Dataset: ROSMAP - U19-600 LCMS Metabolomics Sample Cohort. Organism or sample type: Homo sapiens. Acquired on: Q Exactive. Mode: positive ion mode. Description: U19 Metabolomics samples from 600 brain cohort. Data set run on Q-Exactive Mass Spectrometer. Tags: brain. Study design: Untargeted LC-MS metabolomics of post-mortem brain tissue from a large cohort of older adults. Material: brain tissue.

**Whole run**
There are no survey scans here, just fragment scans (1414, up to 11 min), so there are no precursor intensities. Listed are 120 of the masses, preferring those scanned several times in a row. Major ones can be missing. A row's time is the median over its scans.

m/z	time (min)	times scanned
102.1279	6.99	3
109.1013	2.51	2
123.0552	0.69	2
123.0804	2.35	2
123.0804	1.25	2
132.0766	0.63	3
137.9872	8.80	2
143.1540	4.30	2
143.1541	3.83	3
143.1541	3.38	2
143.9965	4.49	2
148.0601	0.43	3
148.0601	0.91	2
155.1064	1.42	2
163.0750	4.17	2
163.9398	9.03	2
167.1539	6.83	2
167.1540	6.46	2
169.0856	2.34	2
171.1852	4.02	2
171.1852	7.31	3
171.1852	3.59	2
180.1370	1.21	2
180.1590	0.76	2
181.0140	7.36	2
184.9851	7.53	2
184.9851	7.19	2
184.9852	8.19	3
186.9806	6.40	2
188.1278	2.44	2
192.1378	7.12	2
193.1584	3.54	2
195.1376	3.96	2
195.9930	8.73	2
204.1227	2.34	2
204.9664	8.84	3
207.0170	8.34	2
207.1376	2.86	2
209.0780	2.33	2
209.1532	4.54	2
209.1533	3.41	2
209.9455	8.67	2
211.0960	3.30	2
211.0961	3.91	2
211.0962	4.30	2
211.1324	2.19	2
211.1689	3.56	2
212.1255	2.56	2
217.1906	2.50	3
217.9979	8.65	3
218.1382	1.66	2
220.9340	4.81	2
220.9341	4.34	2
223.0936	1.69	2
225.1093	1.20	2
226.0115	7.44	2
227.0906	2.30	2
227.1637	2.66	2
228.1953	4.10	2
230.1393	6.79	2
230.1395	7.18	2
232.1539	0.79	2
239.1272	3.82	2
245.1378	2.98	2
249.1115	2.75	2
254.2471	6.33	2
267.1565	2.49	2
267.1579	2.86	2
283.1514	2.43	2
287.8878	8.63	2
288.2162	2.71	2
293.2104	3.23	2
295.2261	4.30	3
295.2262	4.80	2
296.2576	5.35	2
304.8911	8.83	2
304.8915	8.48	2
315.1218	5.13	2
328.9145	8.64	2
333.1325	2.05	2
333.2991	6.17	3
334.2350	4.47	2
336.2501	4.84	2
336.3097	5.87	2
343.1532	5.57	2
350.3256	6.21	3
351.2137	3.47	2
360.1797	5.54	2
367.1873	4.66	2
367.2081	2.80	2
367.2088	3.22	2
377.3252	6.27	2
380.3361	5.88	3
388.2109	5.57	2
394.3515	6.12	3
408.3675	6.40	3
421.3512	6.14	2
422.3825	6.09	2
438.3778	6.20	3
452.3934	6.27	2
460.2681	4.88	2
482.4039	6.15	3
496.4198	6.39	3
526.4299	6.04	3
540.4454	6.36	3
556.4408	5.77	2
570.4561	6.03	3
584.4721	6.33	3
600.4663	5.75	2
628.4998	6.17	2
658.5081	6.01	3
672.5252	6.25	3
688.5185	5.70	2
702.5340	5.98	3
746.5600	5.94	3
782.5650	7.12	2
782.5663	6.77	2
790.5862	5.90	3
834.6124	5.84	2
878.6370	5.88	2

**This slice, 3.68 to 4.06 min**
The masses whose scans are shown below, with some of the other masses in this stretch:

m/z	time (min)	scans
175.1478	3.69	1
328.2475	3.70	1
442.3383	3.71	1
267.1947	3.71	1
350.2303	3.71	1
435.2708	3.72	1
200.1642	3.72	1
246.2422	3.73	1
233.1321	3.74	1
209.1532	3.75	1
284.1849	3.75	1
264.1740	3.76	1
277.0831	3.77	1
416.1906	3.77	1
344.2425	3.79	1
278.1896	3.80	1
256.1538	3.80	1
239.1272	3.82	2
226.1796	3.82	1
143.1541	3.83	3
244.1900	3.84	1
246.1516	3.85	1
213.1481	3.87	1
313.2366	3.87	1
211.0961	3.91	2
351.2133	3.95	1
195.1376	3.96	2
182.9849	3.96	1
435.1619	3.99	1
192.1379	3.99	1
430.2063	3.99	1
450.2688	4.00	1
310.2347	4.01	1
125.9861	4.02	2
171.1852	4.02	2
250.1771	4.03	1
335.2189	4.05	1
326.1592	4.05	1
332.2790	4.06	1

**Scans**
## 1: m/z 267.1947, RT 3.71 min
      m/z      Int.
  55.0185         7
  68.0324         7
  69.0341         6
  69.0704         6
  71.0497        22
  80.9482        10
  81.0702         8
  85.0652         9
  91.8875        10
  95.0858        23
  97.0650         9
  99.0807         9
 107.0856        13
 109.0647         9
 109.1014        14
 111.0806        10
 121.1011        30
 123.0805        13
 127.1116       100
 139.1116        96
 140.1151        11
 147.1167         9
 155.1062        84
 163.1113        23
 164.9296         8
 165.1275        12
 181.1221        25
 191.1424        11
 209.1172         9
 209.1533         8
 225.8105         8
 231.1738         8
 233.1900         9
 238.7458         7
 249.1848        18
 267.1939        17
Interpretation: The ion is C16H27O3+.
Fragment ions: 55.0185 = C3H3O+; 69.0341 = C4H5O+ (loss of C12H22O2); 69.0704 = C5H9+ (loss of C11H18O3); 71.0497 = C4H7O+ (loss of C12H20O2); 81.0702 = C6H9+ (loss of C10H18O3); 85.0652 = C5H9O+ (loss of C11H18O2); 95.0858 = C7H11+ (loss of C9H16O3); 97.0650 = C6H9O+ (loss of C10H18O2); 99.0807 = C6H11O+ (loss of C10H16O2); 107.0856 = C8H11+ (loss of C8H16O3); 109.0647 = C7H9O+ (loss of C9H18O2); 109.1014 = C8H13+ (loss of C8H14O3); 111.0806 = C7H11O+ (loss of C9H16O2); 121.1011 = C9H13+ (loss of C7H14O3); 123.0805 = C8H11O+ (loss of C8H16O2); 127.1116 = C8H15O+ (loss of C8H12O2); 139.1116 = C9H15O+ (loss of C7H12O2); 147.1167 = C11H15+ (loss of C5H12O3); 155.1062 = C9H15O2+ (loss of C7H12O); 163.1113 = C11H15O+ (loss of C5H12O2); 165.1275 = C11H17O+ (loss of C5H10O2); 181.1221 = C11H17O2+ (loss of C5H10O); 191.1424 = C13H19O+ (loss of C3H8O2); 209.1172 = C12H17O3+ (loss of C4H10); 209.1533 = C13H21O2+ (loss of C3H6O); 231.1738 = C16H23O+ (loss of 2 H2O); 249.1848 = C16H25O2+ (loss of H2O); 267.1939 = C16H27O3+ precursor

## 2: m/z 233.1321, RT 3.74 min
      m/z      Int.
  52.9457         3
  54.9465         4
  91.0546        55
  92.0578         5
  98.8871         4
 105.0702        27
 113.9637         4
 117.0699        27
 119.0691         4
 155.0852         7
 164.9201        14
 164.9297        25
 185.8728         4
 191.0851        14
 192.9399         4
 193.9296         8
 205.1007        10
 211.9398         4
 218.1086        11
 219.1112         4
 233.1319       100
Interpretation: Best ion formula, uncertain: C18H17+. Another ion of the same compound would help confirm this.
Fragment ions: 91.0546 = C7H7+ (loss of C11H10); 105.0702 = C8H9+ (loss of C10H8); 117.0699 = C9H9+ (loss of C9H8); 155.0852 = C12H11+ (loss of C6H6); 191.0851 = C15H11+ (loss of C3H6); 205.1007 = C16H13+ (loss of C2H4); 218.1086 = C17H14+•; 233.1319 = C18H17+ precursor

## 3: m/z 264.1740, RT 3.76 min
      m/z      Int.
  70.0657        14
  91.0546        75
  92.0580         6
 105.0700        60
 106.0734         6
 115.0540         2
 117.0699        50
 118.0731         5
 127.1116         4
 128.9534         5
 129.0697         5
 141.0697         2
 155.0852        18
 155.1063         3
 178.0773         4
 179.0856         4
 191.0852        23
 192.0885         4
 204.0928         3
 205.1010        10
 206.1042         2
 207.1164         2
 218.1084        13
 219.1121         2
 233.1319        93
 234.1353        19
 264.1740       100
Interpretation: [M+H]+ of C19H21N, probably Nortriptyline, CNCCC=C1c2ccccc2CCc2ccccc21. Class: Dibenzocycloheptenes.
Structure candidates for C19H21N [M+H]+, most likely first: Nortriptyline, CNCCC=C1c2ccccc2CCc2ccccc21 (0.74); other (0.26)
Fragment ions: 70.0657 = C4H8N+ (loss of C15H14); 91.0546 = C7H7+ benzyl/tropylium; 105.0700 = C8H9+ (loss of C11H13N); 117.0699 = C9H9+ (loss of C10H13N); 129.0697 = C10H9+ (loss of C9H13N); 155.0852 = C12H11+ (loss of C7H11N); 179.0856 = C14H11+ (loss of C5H11N); 191.0852 = C15H11+ (loss of C4H11N); 205.1010 = C16H13+ from *C=C1c2ccccc2CCc2ccccc21; 218.1084 = C17H14+•; 233.1319 = C18H17+ (loss of CH5N); 264.1740 = C19H22N+ precursor

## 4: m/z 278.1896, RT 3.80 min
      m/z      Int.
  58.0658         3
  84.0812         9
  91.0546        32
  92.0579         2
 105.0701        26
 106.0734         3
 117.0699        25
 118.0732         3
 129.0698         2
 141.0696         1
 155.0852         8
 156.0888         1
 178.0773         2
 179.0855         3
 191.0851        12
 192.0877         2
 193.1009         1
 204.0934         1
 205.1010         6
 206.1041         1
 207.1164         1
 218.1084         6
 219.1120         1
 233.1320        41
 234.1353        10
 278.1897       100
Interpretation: The ion is C20H24N+. Class: Dibenzocycloheptenes.
Fragment ions: 58.0658 = C3H8N+; 84.0812 = C5H10N+ (loss of C15H14); 91.0546 = C7H7+ (loss of C13H17N); 105.0701 = C8H9+ (loss of C12H15N); 117.0699 = C9H9+ (loss of C11H15N); 129.0698 = C10H9+ (loss of C10H15N); 155.0852 = C12H11+ (loss of C8H13N); 179.0855 = C14H11+ (loss of C6H13N); 191.0851 = C15H11+ (loss of C5H13N); 205.1010 = C16H13+ (loss of C4H11N); 218.1084 = C17H14+•; 233.1320 = C18H17+ (loss of C2H7N); 278.1897 = C20H24N+ precursor

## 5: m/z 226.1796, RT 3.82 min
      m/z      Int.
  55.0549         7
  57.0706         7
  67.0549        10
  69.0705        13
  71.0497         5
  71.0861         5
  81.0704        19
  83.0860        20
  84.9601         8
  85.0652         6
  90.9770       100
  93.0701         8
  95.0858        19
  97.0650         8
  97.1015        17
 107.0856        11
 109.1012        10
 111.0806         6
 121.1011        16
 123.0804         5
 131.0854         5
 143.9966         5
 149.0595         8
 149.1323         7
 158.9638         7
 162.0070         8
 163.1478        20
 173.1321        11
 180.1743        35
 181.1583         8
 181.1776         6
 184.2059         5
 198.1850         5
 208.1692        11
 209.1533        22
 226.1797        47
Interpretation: Best ion formula, uncertain: C13H24NO2+.
Fragment ions: 55.0549 = C4H7+ (loss of C9H17NO2); 57.0706 = C4H9+ (loss of C9H15NO2); 67.0549 = C5H7+ (loss of C8H17NO2); 69.0705 = C5H9+ (loss of C8H15NO2); 71.0497 = C4H7O+ (loss of C9H17NO); 71.0861 = C5H11+ (loss of C8H13NO2); 81.0704 = C6H9+ (loss of C7H15NO2); 83.0860 = C6H11+ (loss of C7H13NO2); 85.0652 = C5H9O+ (loss of C8H15NO); 93.0701 = C7H9+ (loss of C6H15NO2); 95.0858 = C7H11+ (loss of C6H13NO2); 97.0650 = C6H9O+ (loss of C7H15NO); 97.1015 = C7H13+ (loss of C6H11NO2); 107.0856 = C8H11+ (loss of C5H13NO2); 109.1012 = C8H13+ (loss of C5H11NO2); 111.0806 = C7H11O+ (loss of C6H13NO); 121.1011 = C9H13+ (loss of C4H11NO2); 123.0804 = C8H11O+ (loss of C5H13NO); 131.0854 = C10H11+; 149.1323 = C11H17+ (loss of C2H7NO2); 163.1478 = C12H19+ (loss of CH5NO2); 173.1321 = C13H17+ (loss of 2 H2O + NH3); 180.1743 = C12H22N+ (loss of CH2O2); 181.1583 = C12H21O+ (loss of CH3NO); 198.1850 = C12H24NO+ (loss of CO); 208.1692 = C13H22NO+ (loss of H2O); 209.1533 = C13H21O2+ (loss of NH3); 226.1797 = C13H24NO2+ precursor

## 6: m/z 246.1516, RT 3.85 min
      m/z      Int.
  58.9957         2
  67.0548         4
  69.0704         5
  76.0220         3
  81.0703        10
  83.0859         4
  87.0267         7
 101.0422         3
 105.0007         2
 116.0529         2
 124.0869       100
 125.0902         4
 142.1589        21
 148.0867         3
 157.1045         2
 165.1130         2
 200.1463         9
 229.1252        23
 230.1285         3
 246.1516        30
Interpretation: The ion is C12H24NO2S+.

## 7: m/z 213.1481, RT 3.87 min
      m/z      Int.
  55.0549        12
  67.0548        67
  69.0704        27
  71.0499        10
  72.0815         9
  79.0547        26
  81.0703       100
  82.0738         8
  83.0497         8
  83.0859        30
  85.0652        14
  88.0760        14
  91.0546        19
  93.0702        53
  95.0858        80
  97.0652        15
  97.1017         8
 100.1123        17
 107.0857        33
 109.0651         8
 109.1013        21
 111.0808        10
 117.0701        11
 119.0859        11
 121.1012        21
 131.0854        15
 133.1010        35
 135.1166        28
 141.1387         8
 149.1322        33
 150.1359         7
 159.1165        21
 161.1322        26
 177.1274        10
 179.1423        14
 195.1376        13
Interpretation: Likely formula C12H20O3 ([M+H]+, ion C12H21O3+).
Fragment ions: 55.0549 = C4H7+ (loss of C8H14O3); 67.0548 = C5H7+ (loss of C7H14O3); 69.0704 = C5H9+ (loss of C7H12O3); 71.0499 = C4H7O+ (loss of C8H14O2); 79.0547 = C6H7+ (loss of C6H14O3); 81.0703 = C6H9+ (loss of C6H12O3); 83.0497 = C5H7O+ (loss of C7H14O2); 83.0859 = C6H11+ (loss of C6H10O3); 85.0652 = C5H9O+ (loss of C7H12O2); 91.0546 = C7H7+; 93.0702 = C7H9+ (loss of C5H12O3); 95.0858 = C7H11+ (loss of C5H10O3); 97.0652 = C6H9O+ (loss of C6H12O2); 97.1017 = C7H13+ (loss of C5H8O3); 107.0857 = C8H11+ (loss of C4H10O3); 109.0651 = C7H9O+ (loss of C5H12O2); 109.1013 = C8H13+ (loss of C4H8O3); 111.0808 = C7H11O+ (loss of C5H10O2); 117.0701 = C9H9+; 119.0859 = C9H11+; 121.1012 = C9H13+ (loss of C3H8O3); 131.0854 = C10H11+; 133.1010 = C10H13+; 135.1166 = C10H15+ (loss of C2H6O3); 149.1322 = C11H17+ (loss of CH2O2 + H2O); 159.1165 = C12H15+ (loss of 3 H2O); 177.1274 = C12H17O+ (loss of 2 H2O); 195.1376 = C12H19O2+ (loss of H2O)

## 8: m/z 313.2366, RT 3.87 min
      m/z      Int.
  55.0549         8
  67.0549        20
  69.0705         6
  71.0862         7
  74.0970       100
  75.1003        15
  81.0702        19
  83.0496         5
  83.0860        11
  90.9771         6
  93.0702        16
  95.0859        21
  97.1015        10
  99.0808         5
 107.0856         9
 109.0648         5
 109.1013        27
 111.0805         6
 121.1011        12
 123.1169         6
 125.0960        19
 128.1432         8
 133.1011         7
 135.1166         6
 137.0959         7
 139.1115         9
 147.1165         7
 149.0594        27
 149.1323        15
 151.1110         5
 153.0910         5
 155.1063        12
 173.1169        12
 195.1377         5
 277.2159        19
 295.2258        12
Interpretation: Likely formula C18H32O4 ([M+H]+, ion C18H33O4+).
Fragment ions: 55.0549 = C4H7+; 67.0549 = C5H7+; 69.0705 = C5H9+; 71.0862 = C5H11+; 81.0702 = C6H9+; 83.0496 = C5H7O+; 83.0860 = C6H11+; 93.0702 = C7H9+; 95.0859 = C7H11+; 97.1015 = C7H13+; 99.0808 = C6H11O+; 107.0856 = C8H11+; 109.0648 = C7H9O+; 109.1013 = C8H13+; 111.0805 = C7H11O+; 121.1011 = C9H13+ (loss of C9H20O4); 123.1169 = C9H15+ (loss of C9H18O4); 125.0960 = C8H13O+ (loss of C10H20O3); 133.1011 = C10H13+; 135.1166 = C10H15+ (loss of C8H18O4); 137.0959 = C9H13O+ (loss of C9H20O3); 139.1115 = C9H15O+ (loss of C9H18O3); 147.1165 = C11H15+; 149.0594 = C9H9O2+; 149.1323 = C11H17+ (loss of C7H16O4); 151.1110 = C10H15O+ (loss of C8H18O3); 153.0910 = C9H13O2+ (loss of C9H20O2); 155.1063 = C9H15O2+ (loss of C9H18O2); 173.1169 = C9H17O3+ (loss of C9H16O); 195.1377 = C12H19O2+ (loss of C6H14O2); 277.2159 = C18H29O2+ (loss of 2 H2O)

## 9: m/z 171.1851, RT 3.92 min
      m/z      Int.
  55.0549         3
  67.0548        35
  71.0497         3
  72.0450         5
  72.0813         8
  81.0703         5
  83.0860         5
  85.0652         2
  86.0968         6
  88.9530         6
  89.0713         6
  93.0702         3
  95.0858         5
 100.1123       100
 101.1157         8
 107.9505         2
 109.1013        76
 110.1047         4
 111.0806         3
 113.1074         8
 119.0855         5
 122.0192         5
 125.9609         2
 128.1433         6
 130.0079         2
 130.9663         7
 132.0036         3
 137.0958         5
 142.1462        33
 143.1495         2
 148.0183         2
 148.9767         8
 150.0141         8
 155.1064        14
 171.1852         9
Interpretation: Likely formula C10H22N2 ([M+H]+, ion C10H23N2+).
Fragment ions: 67.0548 = C5H7+; 72.0813 = C4H10N+ (loss of C6H13N); 81.0703 = C6H9+; 83.0860 = C6H11+ (loss of C4H12N2); 86.0968 = C5H12N+ (loss of C5H11N); 100.1123 = C6H14N+ (loss of C4H9N); 113.1074 = C6H13N2+ (loss of C4H10); 128.1433 = C8H18N+ (loss of C2H5N); 171.1852 = C10H23N2+ precursor

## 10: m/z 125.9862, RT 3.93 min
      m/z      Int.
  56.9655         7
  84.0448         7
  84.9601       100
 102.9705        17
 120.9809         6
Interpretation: Reads as calcium adduct ion (CaC3H4NO2+).

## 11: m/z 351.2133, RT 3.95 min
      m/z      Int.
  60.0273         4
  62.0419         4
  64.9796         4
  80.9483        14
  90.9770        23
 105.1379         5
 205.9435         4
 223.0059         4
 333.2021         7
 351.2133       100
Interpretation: The ion is C18H32NaO5+. Another ion of the same compound would help confirm this.

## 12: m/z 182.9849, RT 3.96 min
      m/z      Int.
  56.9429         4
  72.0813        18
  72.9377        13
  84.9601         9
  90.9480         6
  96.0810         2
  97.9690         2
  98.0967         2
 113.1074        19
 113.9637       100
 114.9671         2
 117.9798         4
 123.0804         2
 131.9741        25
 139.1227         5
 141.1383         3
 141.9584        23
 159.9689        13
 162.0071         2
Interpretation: Reads as inorganic or metal-containing ion.

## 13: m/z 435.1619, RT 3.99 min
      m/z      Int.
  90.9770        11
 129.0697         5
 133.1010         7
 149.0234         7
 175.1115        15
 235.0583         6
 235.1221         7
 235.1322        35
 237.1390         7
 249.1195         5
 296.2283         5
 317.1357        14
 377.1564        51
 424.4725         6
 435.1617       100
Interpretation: Best ion formula, uncertain: C20H28NaO9+.
Fragment ions: 129.0697 = C10H9+; 133.1010 = C10H13+; 149.0234 = C8H5O3+; 175.1115 = C12H15O+; 235.0583 = C10H12NaO5+; 235.1322 = C14H19O3+; 317.1357 = C16H22NaO5+ (loss of C4H6O4); 377.1564 = C18H26NaO7+ (loss of C2H2O2); 435.1617 = C20H28NaO9+ precursor

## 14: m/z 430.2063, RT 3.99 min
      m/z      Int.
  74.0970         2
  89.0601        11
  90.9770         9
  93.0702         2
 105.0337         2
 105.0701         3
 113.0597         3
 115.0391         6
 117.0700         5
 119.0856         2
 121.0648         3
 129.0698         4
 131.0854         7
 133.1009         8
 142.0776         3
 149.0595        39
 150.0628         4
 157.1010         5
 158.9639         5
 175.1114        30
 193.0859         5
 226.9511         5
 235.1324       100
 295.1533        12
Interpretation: Likely formula C20H28O9 ([M+NH4]+, ion C20H32NO9+). Class: Benzene and substituted derivatives. A better scan would help confirm this.
Structure candidates for C20H28O9 [M+NH4]+, most likely first: O=C(CCCC(=O)OCCOCCOC(=O)c1ccccc1)OCCOCCO (in silico) (0.11); other (0.89)
Fragment ions: 89.0601 = C4H9O2+; 115.0391 = C5H7O3+; 117.0700 = C9H9+; 131.0854 = C10H11+; 133.1009 = C10H13+; 149.0595 = C9H9O2+; 157.1010 = C12H13+; 175.1114 = C12H15O+; 193.0859 = C11H13O3+; 235.1324 = C14H19O3+ (loss of C6H13NO6); 295.1533 = C16H23O5+ (loss of C4H9NO4)

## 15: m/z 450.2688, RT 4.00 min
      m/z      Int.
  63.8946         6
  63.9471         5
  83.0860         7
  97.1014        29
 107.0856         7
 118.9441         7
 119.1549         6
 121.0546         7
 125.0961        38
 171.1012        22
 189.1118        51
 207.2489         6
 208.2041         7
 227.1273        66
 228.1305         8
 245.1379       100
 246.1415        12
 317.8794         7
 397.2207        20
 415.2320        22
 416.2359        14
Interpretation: Best ion formula, uncertain: C21H40NO9+.
Fragment ions: 83.0860 = C6H11+; 97.1014 = C7H13+; 107.0856 = C8H11+; 125.0961 = C8H13O+; 171.1012 = C9H15O3+; 189.1118 = C9H17O4+; 227.1273 = C12H19O4+; 245.1379 = C12H21O5+; 415.2320 = C21H35O8+ (loss of H2O + NH3)

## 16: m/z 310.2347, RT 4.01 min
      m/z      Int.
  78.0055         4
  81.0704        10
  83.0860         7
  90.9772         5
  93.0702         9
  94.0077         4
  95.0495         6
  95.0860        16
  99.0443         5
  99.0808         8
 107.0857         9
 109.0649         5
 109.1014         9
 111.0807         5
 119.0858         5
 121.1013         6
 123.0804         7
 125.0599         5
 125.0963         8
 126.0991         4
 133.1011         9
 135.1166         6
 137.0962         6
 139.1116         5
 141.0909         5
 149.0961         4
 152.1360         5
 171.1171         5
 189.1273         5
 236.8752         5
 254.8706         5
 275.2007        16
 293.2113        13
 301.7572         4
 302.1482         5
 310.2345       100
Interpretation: The ion is C16H33NNaO3+. Another ion of the same compound would help confirm this.
Fragment ions: 81.0704 = C6H9+; 83.0860 = C6H11+; 93.0702 = C7H9+; 95.0495 = C6H7O+; 95.0860 = C7H11+; 99.0443 = C5H7O2+; 99.0808 = C6H11O+; 107.0857 = C8H11+; 109.0649 = C7H9O+; 109.1014 = C8H13+; 111.0807 = C7H11O+; 119.0858 = C9H11+; 121.1013 = C9H13+; 123.0804 = C8H11O+; 125.0599 = C7H9O2+; 125.0963 = C8H13O+; 133.1011 = C10H13+; 135.1166 = C10H15+; 137.0962 = C9H13O+; 139.1116 = C9H15O+; 141.0909 = C8H13O2+; 149.0961 = C10H13O+; 310.2345 = C16H33NNaO3+ precursor

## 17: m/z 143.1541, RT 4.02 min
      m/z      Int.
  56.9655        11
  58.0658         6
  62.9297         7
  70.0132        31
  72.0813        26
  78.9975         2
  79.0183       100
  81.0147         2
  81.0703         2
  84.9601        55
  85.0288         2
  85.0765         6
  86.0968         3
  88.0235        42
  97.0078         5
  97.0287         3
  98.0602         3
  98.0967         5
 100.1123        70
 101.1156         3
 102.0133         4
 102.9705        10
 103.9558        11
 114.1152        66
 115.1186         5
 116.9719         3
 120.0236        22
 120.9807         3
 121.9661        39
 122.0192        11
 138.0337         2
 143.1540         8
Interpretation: Likely formula C8H18N2 ([M+H]+, ion C8H19N2+). Some main peaks are unassigned, so the spectrum may be mixed.

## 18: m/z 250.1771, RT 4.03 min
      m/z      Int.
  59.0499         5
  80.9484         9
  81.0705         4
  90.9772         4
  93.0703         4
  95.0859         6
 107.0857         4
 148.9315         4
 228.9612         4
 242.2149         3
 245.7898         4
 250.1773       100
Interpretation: The ion is C13H25NNaO2+. Another ion of the same compound would help confirm this.

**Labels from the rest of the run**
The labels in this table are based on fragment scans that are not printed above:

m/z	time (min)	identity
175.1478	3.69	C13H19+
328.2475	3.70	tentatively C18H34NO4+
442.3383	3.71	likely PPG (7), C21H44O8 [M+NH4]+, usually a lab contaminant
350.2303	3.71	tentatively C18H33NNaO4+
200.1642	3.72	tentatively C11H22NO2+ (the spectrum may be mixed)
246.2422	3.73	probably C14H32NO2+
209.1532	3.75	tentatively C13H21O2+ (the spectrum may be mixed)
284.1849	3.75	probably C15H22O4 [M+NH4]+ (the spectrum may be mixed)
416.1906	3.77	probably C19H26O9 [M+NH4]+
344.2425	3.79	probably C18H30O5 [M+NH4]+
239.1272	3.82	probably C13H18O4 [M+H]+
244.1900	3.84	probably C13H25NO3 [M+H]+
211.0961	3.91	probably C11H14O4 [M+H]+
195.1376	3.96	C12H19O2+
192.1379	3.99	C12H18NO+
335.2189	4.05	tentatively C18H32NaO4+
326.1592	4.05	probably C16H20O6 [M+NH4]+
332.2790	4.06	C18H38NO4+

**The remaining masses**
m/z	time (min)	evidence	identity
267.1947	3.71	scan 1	C16H27O3+
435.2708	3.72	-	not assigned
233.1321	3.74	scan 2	tentatively C18H17+
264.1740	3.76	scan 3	likely Nortriptyline, C19H21N [M+H]+
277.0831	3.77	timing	probably [M+K]+ of the molecule that gives 239.1272 (C13H18O4)
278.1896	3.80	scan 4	C20H24N+
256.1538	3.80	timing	probably [M+NH4]+ of the molecule that gives 239.1272 (C13H18O4)
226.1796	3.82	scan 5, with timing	probably [M+H-H2O]+ of the molecule that gives 244.1900 (C13H25NO3)
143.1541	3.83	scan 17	probably C8H18N2 [M+H]+ (the spectrum may be mixed)
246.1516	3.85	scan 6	probably C12H24NO2S+
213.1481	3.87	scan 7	probably C12H20O3 [M+H]+
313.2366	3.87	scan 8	probably C18H32O4 [M+H]+
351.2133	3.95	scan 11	probably C18H32NaO5+
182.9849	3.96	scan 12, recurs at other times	probably an inorganic or metal-containing ion (perhaps background, or a peak's tail)
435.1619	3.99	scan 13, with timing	probably [M+Na]+ of the molecule that gives 430.2063 (C20H28O9)
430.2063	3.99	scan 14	probably C20H28O9 [M+NH4]+
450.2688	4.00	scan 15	tentatively C21H40NO9+
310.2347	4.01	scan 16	probably C16H33NNaO3+
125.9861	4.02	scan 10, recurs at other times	probably a calcium adduct ion (perhaps background, or a peak's tail)
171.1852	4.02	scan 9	probably C10H22N2 [M+H]+
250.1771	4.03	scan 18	probably C13H25NNaO2+

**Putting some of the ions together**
- At 3.82 min, 3 masses probably come from one molecule, C13H18O4: 239.1272 [M+H]+, 256.1538 [M+NH4]+ and 277.0831 [M+K]+.
- At 3.84 min, 2 masses probably come from one molecule, C13H25NO3: 244.1900 [M+H]+ and 226.1796 [M+H-H2O]+.
- At 3.99 min, 2 masses probably come from one molecule, C20H28O9: 430.2063 [M+NH4]+ and 435.1619 [M+Na]+.